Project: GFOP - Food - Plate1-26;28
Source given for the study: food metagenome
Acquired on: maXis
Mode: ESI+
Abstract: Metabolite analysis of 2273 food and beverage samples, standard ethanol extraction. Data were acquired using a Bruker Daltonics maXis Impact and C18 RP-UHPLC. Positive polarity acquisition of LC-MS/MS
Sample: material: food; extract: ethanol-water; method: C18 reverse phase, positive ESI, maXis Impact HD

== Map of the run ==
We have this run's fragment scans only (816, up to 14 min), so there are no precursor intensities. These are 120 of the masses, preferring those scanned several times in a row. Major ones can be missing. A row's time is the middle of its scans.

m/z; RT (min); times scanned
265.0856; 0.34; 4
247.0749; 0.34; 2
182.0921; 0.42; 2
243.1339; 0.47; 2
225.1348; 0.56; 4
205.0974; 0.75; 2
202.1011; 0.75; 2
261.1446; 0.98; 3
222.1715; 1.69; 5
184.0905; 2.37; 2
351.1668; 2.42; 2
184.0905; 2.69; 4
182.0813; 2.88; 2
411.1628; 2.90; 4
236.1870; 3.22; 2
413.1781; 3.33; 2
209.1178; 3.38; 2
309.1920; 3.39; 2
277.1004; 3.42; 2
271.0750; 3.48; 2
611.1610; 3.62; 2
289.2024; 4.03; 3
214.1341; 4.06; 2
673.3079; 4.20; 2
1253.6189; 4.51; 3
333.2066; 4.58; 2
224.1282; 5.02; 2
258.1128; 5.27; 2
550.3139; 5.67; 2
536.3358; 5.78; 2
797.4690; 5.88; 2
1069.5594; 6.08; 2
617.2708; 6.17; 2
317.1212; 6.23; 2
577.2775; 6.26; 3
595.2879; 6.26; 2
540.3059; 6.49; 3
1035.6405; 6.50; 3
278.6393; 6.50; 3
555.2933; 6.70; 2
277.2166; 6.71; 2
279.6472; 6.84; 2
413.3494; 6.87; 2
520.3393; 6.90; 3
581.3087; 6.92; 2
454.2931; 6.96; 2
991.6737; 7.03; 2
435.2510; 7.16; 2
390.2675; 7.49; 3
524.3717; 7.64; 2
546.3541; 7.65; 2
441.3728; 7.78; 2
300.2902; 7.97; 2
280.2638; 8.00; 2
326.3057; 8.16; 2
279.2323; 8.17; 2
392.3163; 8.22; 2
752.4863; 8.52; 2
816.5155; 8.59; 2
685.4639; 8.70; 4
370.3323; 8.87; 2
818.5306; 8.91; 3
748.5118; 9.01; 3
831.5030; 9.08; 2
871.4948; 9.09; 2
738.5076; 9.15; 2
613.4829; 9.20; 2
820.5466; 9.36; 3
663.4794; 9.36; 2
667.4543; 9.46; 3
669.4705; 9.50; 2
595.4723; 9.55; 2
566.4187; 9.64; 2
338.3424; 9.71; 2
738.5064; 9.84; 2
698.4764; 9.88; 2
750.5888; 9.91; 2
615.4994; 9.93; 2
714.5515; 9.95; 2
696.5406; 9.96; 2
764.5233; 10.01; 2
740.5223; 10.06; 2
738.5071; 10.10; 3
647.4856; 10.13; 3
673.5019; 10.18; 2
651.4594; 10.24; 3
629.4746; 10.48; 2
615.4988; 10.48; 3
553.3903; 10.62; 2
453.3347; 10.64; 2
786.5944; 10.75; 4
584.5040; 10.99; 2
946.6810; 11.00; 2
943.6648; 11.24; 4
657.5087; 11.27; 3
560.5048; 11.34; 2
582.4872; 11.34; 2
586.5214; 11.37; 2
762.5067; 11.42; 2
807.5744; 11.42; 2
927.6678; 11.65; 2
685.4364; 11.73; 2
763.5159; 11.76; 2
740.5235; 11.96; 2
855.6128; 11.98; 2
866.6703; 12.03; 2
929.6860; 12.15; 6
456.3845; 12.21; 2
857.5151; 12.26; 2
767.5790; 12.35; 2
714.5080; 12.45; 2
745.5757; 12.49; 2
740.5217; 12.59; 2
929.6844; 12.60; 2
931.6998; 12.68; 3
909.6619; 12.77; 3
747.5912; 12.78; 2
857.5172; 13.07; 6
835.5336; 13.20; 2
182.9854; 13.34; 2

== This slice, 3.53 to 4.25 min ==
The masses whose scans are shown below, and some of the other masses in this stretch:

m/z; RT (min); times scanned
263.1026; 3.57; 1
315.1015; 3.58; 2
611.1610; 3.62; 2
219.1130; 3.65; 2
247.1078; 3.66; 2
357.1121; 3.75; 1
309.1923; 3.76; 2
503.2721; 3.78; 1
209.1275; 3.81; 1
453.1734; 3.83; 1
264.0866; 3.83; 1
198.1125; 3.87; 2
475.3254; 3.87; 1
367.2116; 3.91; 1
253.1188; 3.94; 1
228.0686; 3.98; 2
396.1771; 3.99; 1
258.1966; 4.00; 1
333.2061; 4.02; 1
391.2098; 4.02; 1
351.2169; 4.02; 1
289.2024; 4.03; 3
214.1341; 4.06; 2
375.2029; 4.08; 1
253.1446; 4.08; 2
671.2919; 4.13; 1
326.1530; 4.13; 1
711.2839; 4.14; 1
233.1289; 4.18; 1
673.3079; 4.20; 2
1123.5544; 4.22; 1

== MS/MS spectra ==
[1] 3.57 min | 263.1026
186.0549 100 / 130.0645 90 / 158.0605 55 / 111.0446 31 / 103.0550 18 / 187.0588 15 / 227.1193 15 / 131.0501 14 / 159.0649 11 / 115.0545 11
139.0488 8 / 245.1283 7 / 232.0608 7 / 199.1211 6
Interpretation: Best ion formula, uncertain: C13H15N2O4+.
Assigned peaks:
- 103.0550 C8H7+ (C5H8N2O4 lost)
- 111.0446 C6H7O2+ (C7H8N2O2 lost)
- 115.0545 C9H7+ (C4H8N2O4 lost)
- 130.0645 C9H8N+ (C4H7NO4 lost)
- 131.0501 C9H7O+ (C4H8N2O3 lost)
- 158.0605 C10H8NO+ (C3H7NO3 lost)
- 186.0549 C11H8NO2+ (C2H7NO2 lost)
- 232.0608 C12H10NO4+ (CH5N lost)

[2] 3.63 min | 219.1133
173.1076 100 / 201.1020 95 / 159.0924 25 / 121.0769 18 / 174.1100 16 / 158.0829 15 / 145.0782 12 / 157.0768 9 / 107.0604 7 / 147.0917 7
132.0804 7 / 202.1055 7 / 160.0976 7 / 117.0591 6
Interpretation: C12H15N2O2+; most likely C12H14N2O2 as [M+H]+. No structure assigned.
Candidates for C12H14N2O2 [M+H]+, with the chance of each:
- [5-[(3,6-dimethylpyrazin-2-yl)methyl]furan-2-yl]methanol, Cc1cnc(C)c(Cc2ccc(CO)o2)n1 0.06
- [5-[(3,5-dimethylpyrazin-2-yl)methyl]furan-2-yl]methanol, Cc1cnc(Cc2ccc(CO)o2)c(C)n1 0.05
- other 0.89
Assigned peaks:
- 107.0604 C6H7N2+ (C6H8O2 lost)
- 121.0769 C7H9N2+ (C5H6O2 lost)
- 132.0804 C9H10N+ (C3H5NO2 lost)
- 147.0917 C9H11N2+ (C3H4O2 lost)
- 157.0768 C10H9N2+ (C2H6O2 lost)
- 158.0829 C10H10N2+•
- 159.0924 C10H11N2+ (C2H4O2 lost)
- 173.1076 C11H13N2+ (CH2O2 lost)
- 201.1020 C12H13N2O+ (H2O lost)

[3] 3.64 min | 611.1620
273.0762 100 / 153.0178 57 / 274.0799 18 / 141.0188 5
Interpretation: The ion is C27H31O16+.
Assigned peaks:
- 141.0188 C6H5O4+
- 153.0178 C7H5O4+
- 273.0762 C15H13O5+

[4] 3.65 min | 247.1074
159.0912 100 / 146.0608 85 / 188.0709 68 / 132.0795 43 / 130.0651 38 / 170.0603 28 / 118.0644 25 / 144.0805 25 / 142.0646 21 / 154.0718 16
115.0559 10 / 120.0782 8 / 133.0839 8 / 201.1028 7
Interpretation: Neutral formula C13H14N2O3 ([M+H]+); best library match N-Acetyltryptophan, SMILES CC(O)=NC(Cc1c[nH]c2ccccc12)C(=O)O.
Assigned peaks:
- 118.0644 C8H8N+ (C5H7NO3 lost)
- 130.0651 C9H8N+ indolylmethyl (quinolinium)
- 142.0646 C10H8N+ (C3H7NO3 lost)
- 144.0805 C10H10N+ (C3H5NO3 lost)
- 146.0608 C9H8NO+ (C4H7NO2 lost)
- 159.0912 C10H11N2+ tryptophan immonium
- 170.0603 C11H8NO+ (C2H7NO2 lost)
- 188.0709 C11H10NO2+ (C2H5NO lost)
- 201.1028 C12H13N2O+ (CH2O2 lost)

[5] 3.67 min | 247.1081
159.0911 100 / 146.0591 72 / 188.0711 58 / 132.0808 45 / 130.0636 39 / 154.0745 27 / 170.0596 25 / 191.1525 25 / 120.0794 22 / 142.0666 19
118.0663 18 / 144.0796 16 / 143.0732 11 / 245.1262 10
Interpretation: Tentatively Indolelactic acid, O=C(O)C(O)Cc1c[nH]c2ccccc12 (C11H11NO3, [M+CH3CN+H]+). This ion alone may not settle the call.
Assigned peaks:
- 132.0808 C9H10N+ (C4H5NO3 lost)
- 143.0732 C10H9N+•
- 146.0591 C9H8NO+ (C4H7NO2 lost)
- 154.0745 C7H10N2O2+•
- 159.0911 C10H11N2+ (C3H4O3 lost)
- 170.0596 C11H8NO+ (C2H7NO2 lost)
- 188.0711 C11H10NO2+ (C2H5NO lost)

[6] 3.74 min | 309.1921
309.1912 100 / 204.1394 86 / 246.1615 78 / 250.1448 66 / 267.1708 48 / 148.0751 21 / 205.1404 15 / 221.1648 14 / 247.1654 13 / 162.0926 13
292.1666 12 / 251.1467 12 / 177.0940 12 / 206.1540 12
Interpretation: Best ion formula, uncertain: C15H25N4O3+.

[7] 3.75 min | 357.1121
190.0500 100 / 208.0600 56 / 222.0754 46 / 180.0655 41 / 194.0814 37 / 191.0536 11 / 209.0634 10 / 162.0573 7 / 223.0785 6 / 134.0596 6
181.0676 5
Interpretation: Best ion formula, uncertain: C15H21N2O6S+.
Assigned peaks:
- 134.0596 C8H8NO+
- 180.0655 C9H10NO3+ (C6H11NO3S lost)
- 190.0500 C10H8NO3+ (C5H13NO3S lost)
- 194.0814 C10H12NO3+ (C5H9NO3S lost)
- 208.0600 C10H10NO4+ (C5H11NO2S lost)
- 222.0754 C11H12NO4+ (C4H9NO2S lost)

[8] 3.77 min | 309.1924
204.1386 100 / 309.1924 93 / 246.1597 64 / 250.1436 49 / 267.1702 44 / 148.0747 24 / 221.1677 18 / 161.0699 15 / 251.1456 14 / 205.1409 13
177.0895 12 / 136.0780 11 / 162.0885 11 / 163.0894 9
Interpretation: Best ion formula, uncertain: C15H25N4O3+.
Assigned peaks:
- 177.0895 C9H11N3O+•
- 204.1386 C13H18NO+ (C2H7N3O2 lost)
- 246.1597 C14H20N3O+ (CH5NO2 lost)
- 250.1436 C14H20NO3+ (CH5N3 lost)
- 267.1702 C14H23N2O3+ (CH2N2 lost)
- 309.1924 C15H25N4O3+ (precursor)

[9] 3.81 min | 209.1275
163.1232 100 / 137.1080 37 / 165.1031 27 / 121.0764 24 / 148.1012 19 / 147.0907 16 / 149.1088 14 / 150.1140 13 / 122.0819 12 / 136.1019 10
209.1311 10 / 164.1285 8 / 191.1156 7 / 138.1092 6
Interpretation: The ion is C11H17N2O2+. A better scan would help confirm this.
Assigned peaks:
- 121.0764 C7H9N2+ (C4H8O2 lost)
- 137.1080 C8H13N2+ (C3H4O2 lost)
- 163.1232 C10H15N2+ (CH2O2 lost)
- 165.1031 C9H13N2O+ (C2H4O lost)

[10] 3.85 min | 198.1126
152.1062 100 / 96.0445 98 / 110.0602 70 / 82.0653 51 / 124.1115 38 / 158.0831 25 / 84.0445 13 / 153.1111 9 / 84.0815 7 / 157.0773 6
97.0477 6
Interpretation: The ion is C10H16NO3+.
Assigned peaks:
- 82.0653 C5H8N+ (C5H8O3 lost)
- 84.0445 C4H6NO+ (C6H10O2 lost)
- 84.0815 C5H10N+ (C5H6O3 lost)
- 96.0445 C5H6NO+ (C5H10O2 lost)
- 110.0602 C6H8NO+ (C4H8O2 lost)
- 124.1115 C8H14N+ (C2H2O3 lost)
- 152.1062 C9H14NO+ (CH2O2 lost)

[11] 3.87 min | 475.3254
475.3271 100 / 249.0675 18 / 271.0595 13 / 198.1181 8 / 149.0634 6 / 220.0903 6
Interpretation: Best ion formula, uncertain: C24H44N4NaO4+. This ion alone may not settle the call.

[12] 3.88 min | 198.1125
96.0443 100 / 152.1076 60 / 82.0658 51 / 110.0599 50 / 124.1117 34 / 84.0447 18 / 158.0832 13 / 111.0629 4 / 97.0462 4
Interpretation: The ion is C10H16NO3+. Likely class: Carboxylic acids and derivatives.
Assigned peaks:
- 82.0658 C5H8N+ (C5H8O3 lost)
- 84.0447 C4H6NO+ (C6H10O2 lost)
- 96.0443 C5H6NO+ (C5H10O2 lost)
- 110.0599 C6H8NO+ (C4H8O2 lost)
- 124.1117 C8H14N+ (C2H2O3 lost)
- 152.1076 C9H14NO+ (CH2O2 lost)

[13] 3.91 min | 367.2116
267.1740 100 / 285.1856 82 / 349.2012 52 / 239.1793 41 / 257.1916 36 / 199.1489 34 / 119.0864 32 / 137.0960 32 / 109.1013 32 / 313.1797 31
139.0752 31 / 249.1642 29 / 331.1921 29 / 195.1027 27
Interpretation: The ion is C20H31O6+.
Assigned peaks:
- 109.1013 C8H13+
- 119.0864 C9H11+
- 137.0960 C9H13O+
- 139.0752 C8H11O2+
- 199.1489 C15H19+ (C5H12O6 lost)
- 239.1793 C18H23+
- 249.1642 C19H21+
- 267.1740 C19H23O+
- 285.1856 C19H25O2+
- 313.1797 C20H25O3+ (3 H2O lost)
- 349.2012 C20H29O5+ (H2O lost)

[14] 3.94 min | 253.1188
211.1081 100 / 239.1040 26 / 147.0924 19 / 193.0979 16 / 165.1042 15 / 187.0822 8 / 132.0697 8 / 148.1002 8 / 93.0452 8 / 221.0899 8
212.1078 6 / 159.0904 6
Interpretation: Formula candidates: C12H17N2O4+ 0.43. Precursor loses C2H2O to 211.1081, C2H4O2 to 193.0979. Fragments with one fitting formula: 93.0452 C5H5N2+.

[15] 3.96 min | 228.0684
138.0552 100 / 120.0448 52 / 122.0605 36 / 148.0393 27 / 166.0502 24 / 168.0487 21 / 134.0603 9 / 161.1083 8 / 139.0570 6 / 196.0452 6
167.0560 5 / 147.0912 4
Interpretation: Formula candidates: C10H14NO3S+ 0.54. If right, neutral C10H13NO3S, [M+H]+. Under C10H14NO3S+: assigned product ions: 168.0487 C8H10NOS+, 166.0502 C8H8NO3+, 148.0393 C8H6NO2+, 138.0552 C7H8NO2+, 134.0603 C8H8NO+, 122.0605 C7H8NO+, 120.0448 C7H6NO+.

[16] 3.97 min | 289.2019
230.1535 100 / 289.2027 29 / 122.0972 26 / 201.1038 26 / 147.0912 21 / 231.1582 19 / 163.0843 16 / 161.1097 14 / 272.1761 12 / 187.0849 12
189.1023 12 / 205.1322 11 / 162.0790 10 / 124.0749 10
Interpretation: Formula candidates: C16H25N4O+ 0.56. If right, neutral C16H24N4O, [M+H]+. Under C16H25N4O+: assigned product ions: 272.1761 C16H22N3O+, 230.1535 C15H20NO+, 189.1023 C11H13N2O+, 147.0912 C9H11N2+, 124.0749 C7H10NO+, 122.0972 C8H12N+. Precursor loses NH3 to 272.1761.

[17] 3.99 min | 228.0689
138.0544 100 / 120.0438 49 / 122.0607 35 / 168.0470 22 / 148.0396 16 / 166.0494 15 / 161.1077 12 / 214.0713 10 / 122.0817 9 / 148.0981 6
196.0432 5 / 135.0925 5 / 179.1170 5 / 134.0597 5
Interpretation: Formula candidates: C10H14NO3S+ 0.76. If right, neutral C10H13NO3S, [M+H]+. Under C10H14NO3S+: assigned product ions: 196.0432 C9H10NO2S+, 168.0470 C8H10NOS+, 166.0494 C8H8NO3+, 148.0396 C8H6NO2+, 138.0544 C7H8NO2+, 134.0597 C8H8NO+, 122.0607 C7H8NO+, 120.0438 C7H6NO+. Precursor loses C2H4O2 to 168.0470.

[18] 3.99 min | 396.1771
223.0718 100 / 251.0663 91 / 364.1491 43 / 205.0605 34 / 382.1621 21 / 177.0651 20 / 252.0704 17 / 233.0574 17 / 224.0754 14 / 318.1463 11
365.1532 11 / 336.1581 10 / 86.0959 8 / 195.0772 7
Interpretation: Formula candidates: C18H26N3O7+ 0.24. Fragments with one fitting formula: 86.0959 C5H12N+.

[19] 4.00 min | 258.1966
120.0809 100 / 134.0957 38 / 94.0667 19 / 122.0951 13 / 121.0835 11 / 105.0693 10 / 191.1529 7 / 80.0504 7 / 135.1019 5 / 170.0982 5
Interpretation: Best ion formula, uncertain: C16H24N3+.
Candidates for C16H23N3 [M+H]+, with the chance of each:
- CNc1ccc(CNCC(C)(C)c2cc[nH]c2)cc1 0.04
- CC(C)(CNCc1cccc(CN)c1)c1cc[nH]c1 0.03
- CNc1cccc(CNCC(C)(C)c2cc[nH]c2)c1 0.03
- other 0.90
Assigned peaks:
- 80.0504 C5H6N+ (C11H18N2 lost)
- 105.0693 C8H9+ (C8H15N3 lost)
- 120.0809 C8H10N+ (C8H14N2 lost)
- 134.0957 C9H12N+ (C7H12N2 lost)

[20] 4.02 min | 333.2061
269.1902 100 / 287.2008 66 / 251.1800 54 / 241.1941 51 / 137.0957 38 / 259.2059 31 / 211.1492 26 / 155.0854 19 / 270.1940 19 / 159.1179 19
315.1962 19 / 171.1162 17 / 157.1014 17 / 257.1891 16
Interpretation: The ion is C20H29O4+.
Assigned peaks:
- 137.0957 C9H13O+ (C11H16O3 lost)
- 155.0854 C12H11+ (C8H18O4 lost)
- 157.1014 C12H13+ (C8H16O4 lost)
- 171.1162 C13H15+ (C7H14O4 lost)
- 251.1800 C19H23+
- 257.1891 C18H25O+ (C2H4O3 lost)
- 259.2059 C18H27O+ (C2H2O3 lost)
- 269.1902 C19H25O+ (CH2O2 + H2O lost)
- 287.2008 C19H27O2+ (CH2O2 lost)
- 315.1962 C20H27O3+ (H2O lost)

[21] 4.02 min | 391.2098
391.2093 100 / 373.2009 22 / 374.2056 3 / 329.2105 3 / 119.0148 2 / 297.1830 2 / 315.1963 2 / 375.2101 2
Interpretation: C20H32NaO6+; most likely C20H32O6 as [M+Na]+. No structure assigned.

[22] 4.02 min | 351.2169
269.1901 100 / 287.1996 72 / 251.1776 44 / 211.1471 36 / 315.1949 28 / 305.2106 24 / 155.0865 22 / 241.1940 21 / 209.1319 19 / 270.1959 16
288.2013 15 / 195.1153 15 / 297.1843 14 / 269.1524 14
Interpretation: C20H31O5+; most likely C20H30O5 as [M+H]+. No structure assigned.
Assigned peaks:
- 155.0865 C12H11+
- 269.1901 C19H25O+
- 287.1996 C19H27O2+ (CH2O2 + H2O lost)
- 297.1843 C20H25O2+ (3 H2O lost)
- 305.2106 C19H29O3+ (CH2O2 lost)
- 315.1949 C20H27O3+ (2 H2O lost)

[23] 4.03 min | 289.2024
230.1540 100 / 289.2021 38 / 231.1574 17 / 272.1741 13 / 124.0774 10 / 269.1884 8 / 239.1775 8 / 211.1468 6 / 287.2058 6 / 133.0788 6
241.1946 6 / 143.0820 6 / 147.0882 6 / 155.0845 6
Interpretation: Formula candidates: C16H25N4O+ 0.42.

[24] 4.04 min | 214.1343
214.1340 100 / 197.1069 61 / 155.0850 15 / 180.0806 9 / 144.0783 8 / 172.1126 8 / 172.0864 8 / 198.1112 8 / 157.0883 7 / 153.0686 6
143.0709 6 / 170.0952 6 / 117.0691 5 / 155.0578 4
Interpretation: C13H16N3+; most likely C13H15N3 as [M+H]+. No structure assigned.
Assigned peaks:
- 117.0691 C9H9+ (C4H7N3 lost)
- 155.0850 C12H11+ (CH5N3 lost)
- 157.0883 C11H11N+•
- 172.0864 C10H10N3+ (C3H6 lost)
- 172.1126 C12H14N+ (CH2N2 lost)
- 197.1069 C13H13N2+ (NH3 lost)
- 214.1340 C13H16N3+ (precursor)

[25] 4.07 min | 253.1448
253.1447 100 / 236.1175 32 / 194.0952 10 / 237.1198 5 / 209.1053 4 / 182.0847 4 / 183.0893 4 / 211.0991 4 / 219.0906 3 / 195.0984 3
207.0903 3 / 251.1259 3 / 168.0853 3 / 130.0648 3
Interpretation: Precursor loses NH3 to 236.1175. Fragments with one fitting formula: 130.0648 C9H8N+.

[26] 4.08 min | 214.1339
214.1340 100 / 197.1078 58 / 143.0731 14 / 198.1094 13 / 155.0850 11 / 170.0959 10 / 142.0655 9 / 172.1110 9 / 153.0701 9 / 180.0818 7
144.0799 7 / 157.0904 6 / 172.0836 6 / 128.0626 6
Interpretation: C13H16N3+; most likely C13H15N3 as [M+H]+. No structure assigned.
Assigned peaks:
- 128.0626 C10H8+•
- 142.0655 C10H8N+ (C3H8N2 lost)
- 143.0731 C10H9N+•
- 144.0799 C10H10N+ (C3H6N2 lost)
- 153.0701 C12H9+ (CH7N3 lost)
- 155.0850 C12H11+ (CH5N3 lost)
- 170.0959 C12H12N+ (CH4N2 lost)
- 197.1078 C13H13N2+ (NH3 lost)
- 214.1340 C13H16N3+ (precursor)

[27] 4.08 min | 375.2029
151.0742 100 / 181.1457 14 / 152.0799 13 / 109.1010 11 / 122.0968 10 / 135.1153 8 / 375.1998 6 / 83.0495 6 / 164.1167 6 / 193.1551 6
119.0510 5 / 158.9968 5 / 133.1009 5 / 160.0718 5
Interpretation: Best ion formula, uncertain: C19H27N4O4+.
Assigned peaks:
- 83.0495 C5H7O+
- 109.1010 C8H13+
- 122.0968 C8H12N+
- 133.1009 C10H13+
- 151.0742 C7H9N3O+•
- 160.0718 C5H10N3O3+
- 181.1457 C9H17N4+ (C10H10O4 lost)
- 193.1551 C8H21N2O3+ (C11H6N2O lost)
- 375.1998 C19H27N4O4+ (precursor)

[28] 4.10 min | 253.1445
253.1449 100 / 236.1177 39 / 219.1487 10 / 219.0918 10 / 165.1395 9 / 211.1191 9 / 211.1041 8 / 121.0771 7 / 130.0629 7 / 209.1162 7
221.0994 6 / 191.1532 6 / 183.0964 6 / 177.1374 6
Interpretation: The ion is C15H17N4+. A better scan would help confirm this.

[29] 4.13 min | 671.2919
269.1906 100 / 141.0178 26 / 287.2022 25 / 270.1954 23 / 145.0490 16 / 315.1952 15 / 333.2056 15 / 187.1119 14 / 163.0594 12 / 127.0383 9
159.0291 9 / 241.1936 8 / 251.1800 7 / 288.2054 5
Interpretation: The ion is C32H47O15+.
Assigned peaks:
- 127.0383 C6H7O3+
- 141.0178 C6H5O4+
- 145.0490 C6H9O4+
- 159.0291 C6H7O5+
- 163.0594 C6H11O5+
- 187.1119 C13H15O+
- 251.1800 C19H23+
- 269.1906 C19H25O+
- 315.1952 C20H27O3+
- 333.2056 C20H29O4+

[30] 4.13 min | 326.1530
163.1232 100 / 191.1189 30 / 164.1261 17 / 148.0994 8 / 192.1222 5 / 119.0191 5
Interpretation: C15H24N3O3S+; most likely C15H23N3O3S as [M+H]+. No structure assigned.
Assigned peaks:
- 163.1232 C10H15N2+ (C5H9NO3S lost)
- 191.1189 C11H15N2O+ (C4H9NO2S lost)

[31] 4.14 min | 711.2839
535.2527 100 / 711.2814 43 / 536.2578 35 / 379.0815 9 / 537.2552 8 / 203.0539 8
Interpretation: C32H48NaO16+; most likely C32H48O16 as [M+Na]+. No structure assigned.
Assigned peaks:
- 379.0815 C21H15O7+
- 535.2527 C26H40NaO10+ (C6H8O6 lost)
- 711.2814 C32H48NaO16+ (precursor)

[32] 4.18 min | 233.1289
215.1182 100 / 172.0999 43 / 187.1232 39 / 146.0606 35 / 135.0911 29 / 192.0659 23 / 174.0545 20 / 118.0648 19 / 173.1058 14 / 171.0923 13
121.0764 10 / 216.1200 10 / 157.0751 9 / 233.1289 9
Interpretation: C13H17N2O2+; most likely C13H16N2O2 as [M+H]+. No structure assigned.
Candidates for C13H16N2O2 [M+H]+, with the chance of each:
- Cc1nc(C)c(Cc2ccc(CO)o2)nc1C (in silico) 0.12
- 1-(furan-2-yl)-2-(3,5,6-trimethylpyrazin-2-yl)ethanol, Cc1nc(C)c(CC(O)c2ccco2)nc1C 0.04
- other 0.84
Assigned peaks:
- 118.0648 C8H8N+ (C5H9NO2 lost)
- 121.0764 C7H9N2+ (C6H8O2 lost)
- 135.0911 C8H11N2+ (C5H6O2 lost)
- 146.0606 C9H8NO+ (C4H9NO lost)
- 157.0751 C10H9N2+ (C3H8O2 lost)
- 171.0923 C11H11N2+ (C2H6O2 lost)
- 172.0999 C11H12N2+•
- 174.0545 C10H8NO2+ (C3H9N lost)
- 187.1232 C12H15N2+ (CH2O2 lost)
- 215.1182 C13H15N2O+ (H2O lost)
- 233.1289 C13H17N2O2+ (precursor)

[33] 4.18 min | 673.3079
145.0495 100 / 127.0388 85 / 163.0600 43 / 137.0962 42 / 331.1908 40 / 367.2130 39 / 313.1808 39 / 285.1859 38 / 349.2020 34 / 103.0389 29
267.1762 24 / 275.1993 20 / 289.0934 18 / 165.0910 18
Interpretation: C32H49O15+; most likely C32H48O15 as [M+H]+. No structure assigned.
Assigned peaks:
- 103.0389 C4H7O3+
- 127.0388 C6H7O3+
- 137.0962 C9H13O+
- 145.0495 C6H9O4+
- 163.0600 C6H11O5+
- 165.0910 C10H13O2+
- 285.1859 C19H25O2+
- 313.1808 C20H25O3+
- 331.1908 C20H27O4+
- 349.2020 C20H29O5+
- 367.2130 C20H31O6+

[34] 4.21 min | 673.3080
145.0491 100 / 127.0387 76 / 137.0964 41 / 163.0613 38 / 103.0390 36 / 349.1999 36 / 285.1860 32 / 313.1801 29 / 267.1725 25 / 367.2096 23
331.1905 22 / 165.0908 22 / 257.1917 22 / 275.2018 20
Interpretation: C32H49O15+; most likely C32H48O15 as [M+H]+. No structure assigned.
Assigned peaks:
- 103.0390 C4H7O3+
- 127.0387 C6H7O3+
- 137.0964 C9H13O+
- 145.0491 C6H9O4+
- 165.0908 C10H13O2+
- 285.1860 C19H25O2+
- 313.1801 C20H25O3+
- 331.1905 C20H27O4+
- 349.1999 C20H29O5+

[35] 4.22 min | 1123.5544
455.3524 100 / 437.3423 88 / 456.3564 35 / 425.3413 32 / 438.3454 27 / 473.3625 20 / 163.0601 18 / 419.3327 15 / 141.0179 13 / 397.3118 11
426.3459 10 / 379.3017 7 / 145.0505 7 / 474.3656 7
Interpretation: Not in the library, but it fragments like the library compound (CC1(C)CC2C3=CCC4C5(C)CCC(OC6OC(C(=O)O)C(O)C(O)C6OC6OC(CO)C(O)C(O)C6O)C(C)(CO)C5CCC4(C)C3(C)CCC2(C)C(OC2OCC(O)C(OC3OC(CO)C(O)C(O)C3O)C2O)C1O) offset by +15.9949 = +O. Ion C53H87O25+, neutral C53H86O25. The formula is firmer than the structure.
Assigned peaks:
- 141.0179 C6H5O4+
- 145.0505 C6H9O4+
- 163.0601 C6H11O5+
- 397.3118 C27H41O2+
- 419.3327 C30H43O+
- 437.3423 C30H45O2+
- 455.3524 C30H47O3+
- 473.3625 C30H49O4+

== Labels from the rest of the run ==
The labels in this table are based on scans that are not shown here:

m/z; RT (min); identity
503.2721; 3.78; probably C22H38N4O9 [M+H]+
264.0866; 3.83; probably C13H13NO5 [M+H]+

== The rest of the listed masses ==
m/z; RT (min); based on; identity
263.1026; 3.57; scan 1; tentatively C13H15N2O4+
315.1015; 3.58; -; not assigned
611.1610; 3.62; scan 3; C27H31O16+
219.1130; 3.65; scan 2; probably C12H14N2O2 [M+H]+
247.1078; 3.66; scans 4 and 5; putatively N-Acetyltryptophan, C13H14N2O3 [M+H]+
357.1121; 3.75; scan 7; tentatively C15H21N2O6S+
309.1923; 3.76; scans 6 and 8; tentatively C15H25N4O3+
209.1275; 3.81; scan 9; probably C11H17N2O2+
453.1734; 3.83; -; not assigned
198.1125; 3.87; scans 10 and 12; C10H16NO3+
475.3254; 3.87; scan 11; tentatively C24H44N4NaO4+
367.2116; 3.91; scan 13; C20H31O6+
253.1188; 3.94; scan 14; not assigned
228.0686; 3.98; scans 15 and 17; not assigned
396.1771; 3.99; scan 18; not assigned
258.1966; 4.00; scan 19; tentatively C16H24N3+
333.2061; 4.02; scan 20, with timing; probably [M+H-H2O]+ of the molecule that gives 351.2169 (C20H30O5)
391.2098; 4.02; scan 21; probably C20H32O6 [M+Na]+
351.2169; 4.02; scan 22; probably C20H30O5 [M+H]+
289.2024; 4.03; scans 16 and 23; not assigned
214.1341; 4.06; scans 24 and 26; probably C13H15N3 [M+H]+
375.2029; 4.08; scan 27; tentatively C19H27N4O4+
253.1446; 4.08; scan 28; probably C15H17N4+
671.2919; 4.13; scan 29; C32H47O15+
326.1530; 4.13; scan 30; probably C15H23N3O3S [M+H]+
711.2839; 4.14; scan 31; probably C32H48O16 [M+Na]+
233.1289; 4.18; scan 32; probably C13H16N2O2 [M+H]+
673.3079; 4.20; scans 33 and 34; probably C32H48O15 [M+H]+
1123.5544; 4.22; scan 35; C53H87O25+

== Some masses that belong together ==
- At 4.02 min, 2 masses probably come from one molecule, C20H30O5: 351.2169 [M+H]+ and 333.2061 [M+H-H2O]+.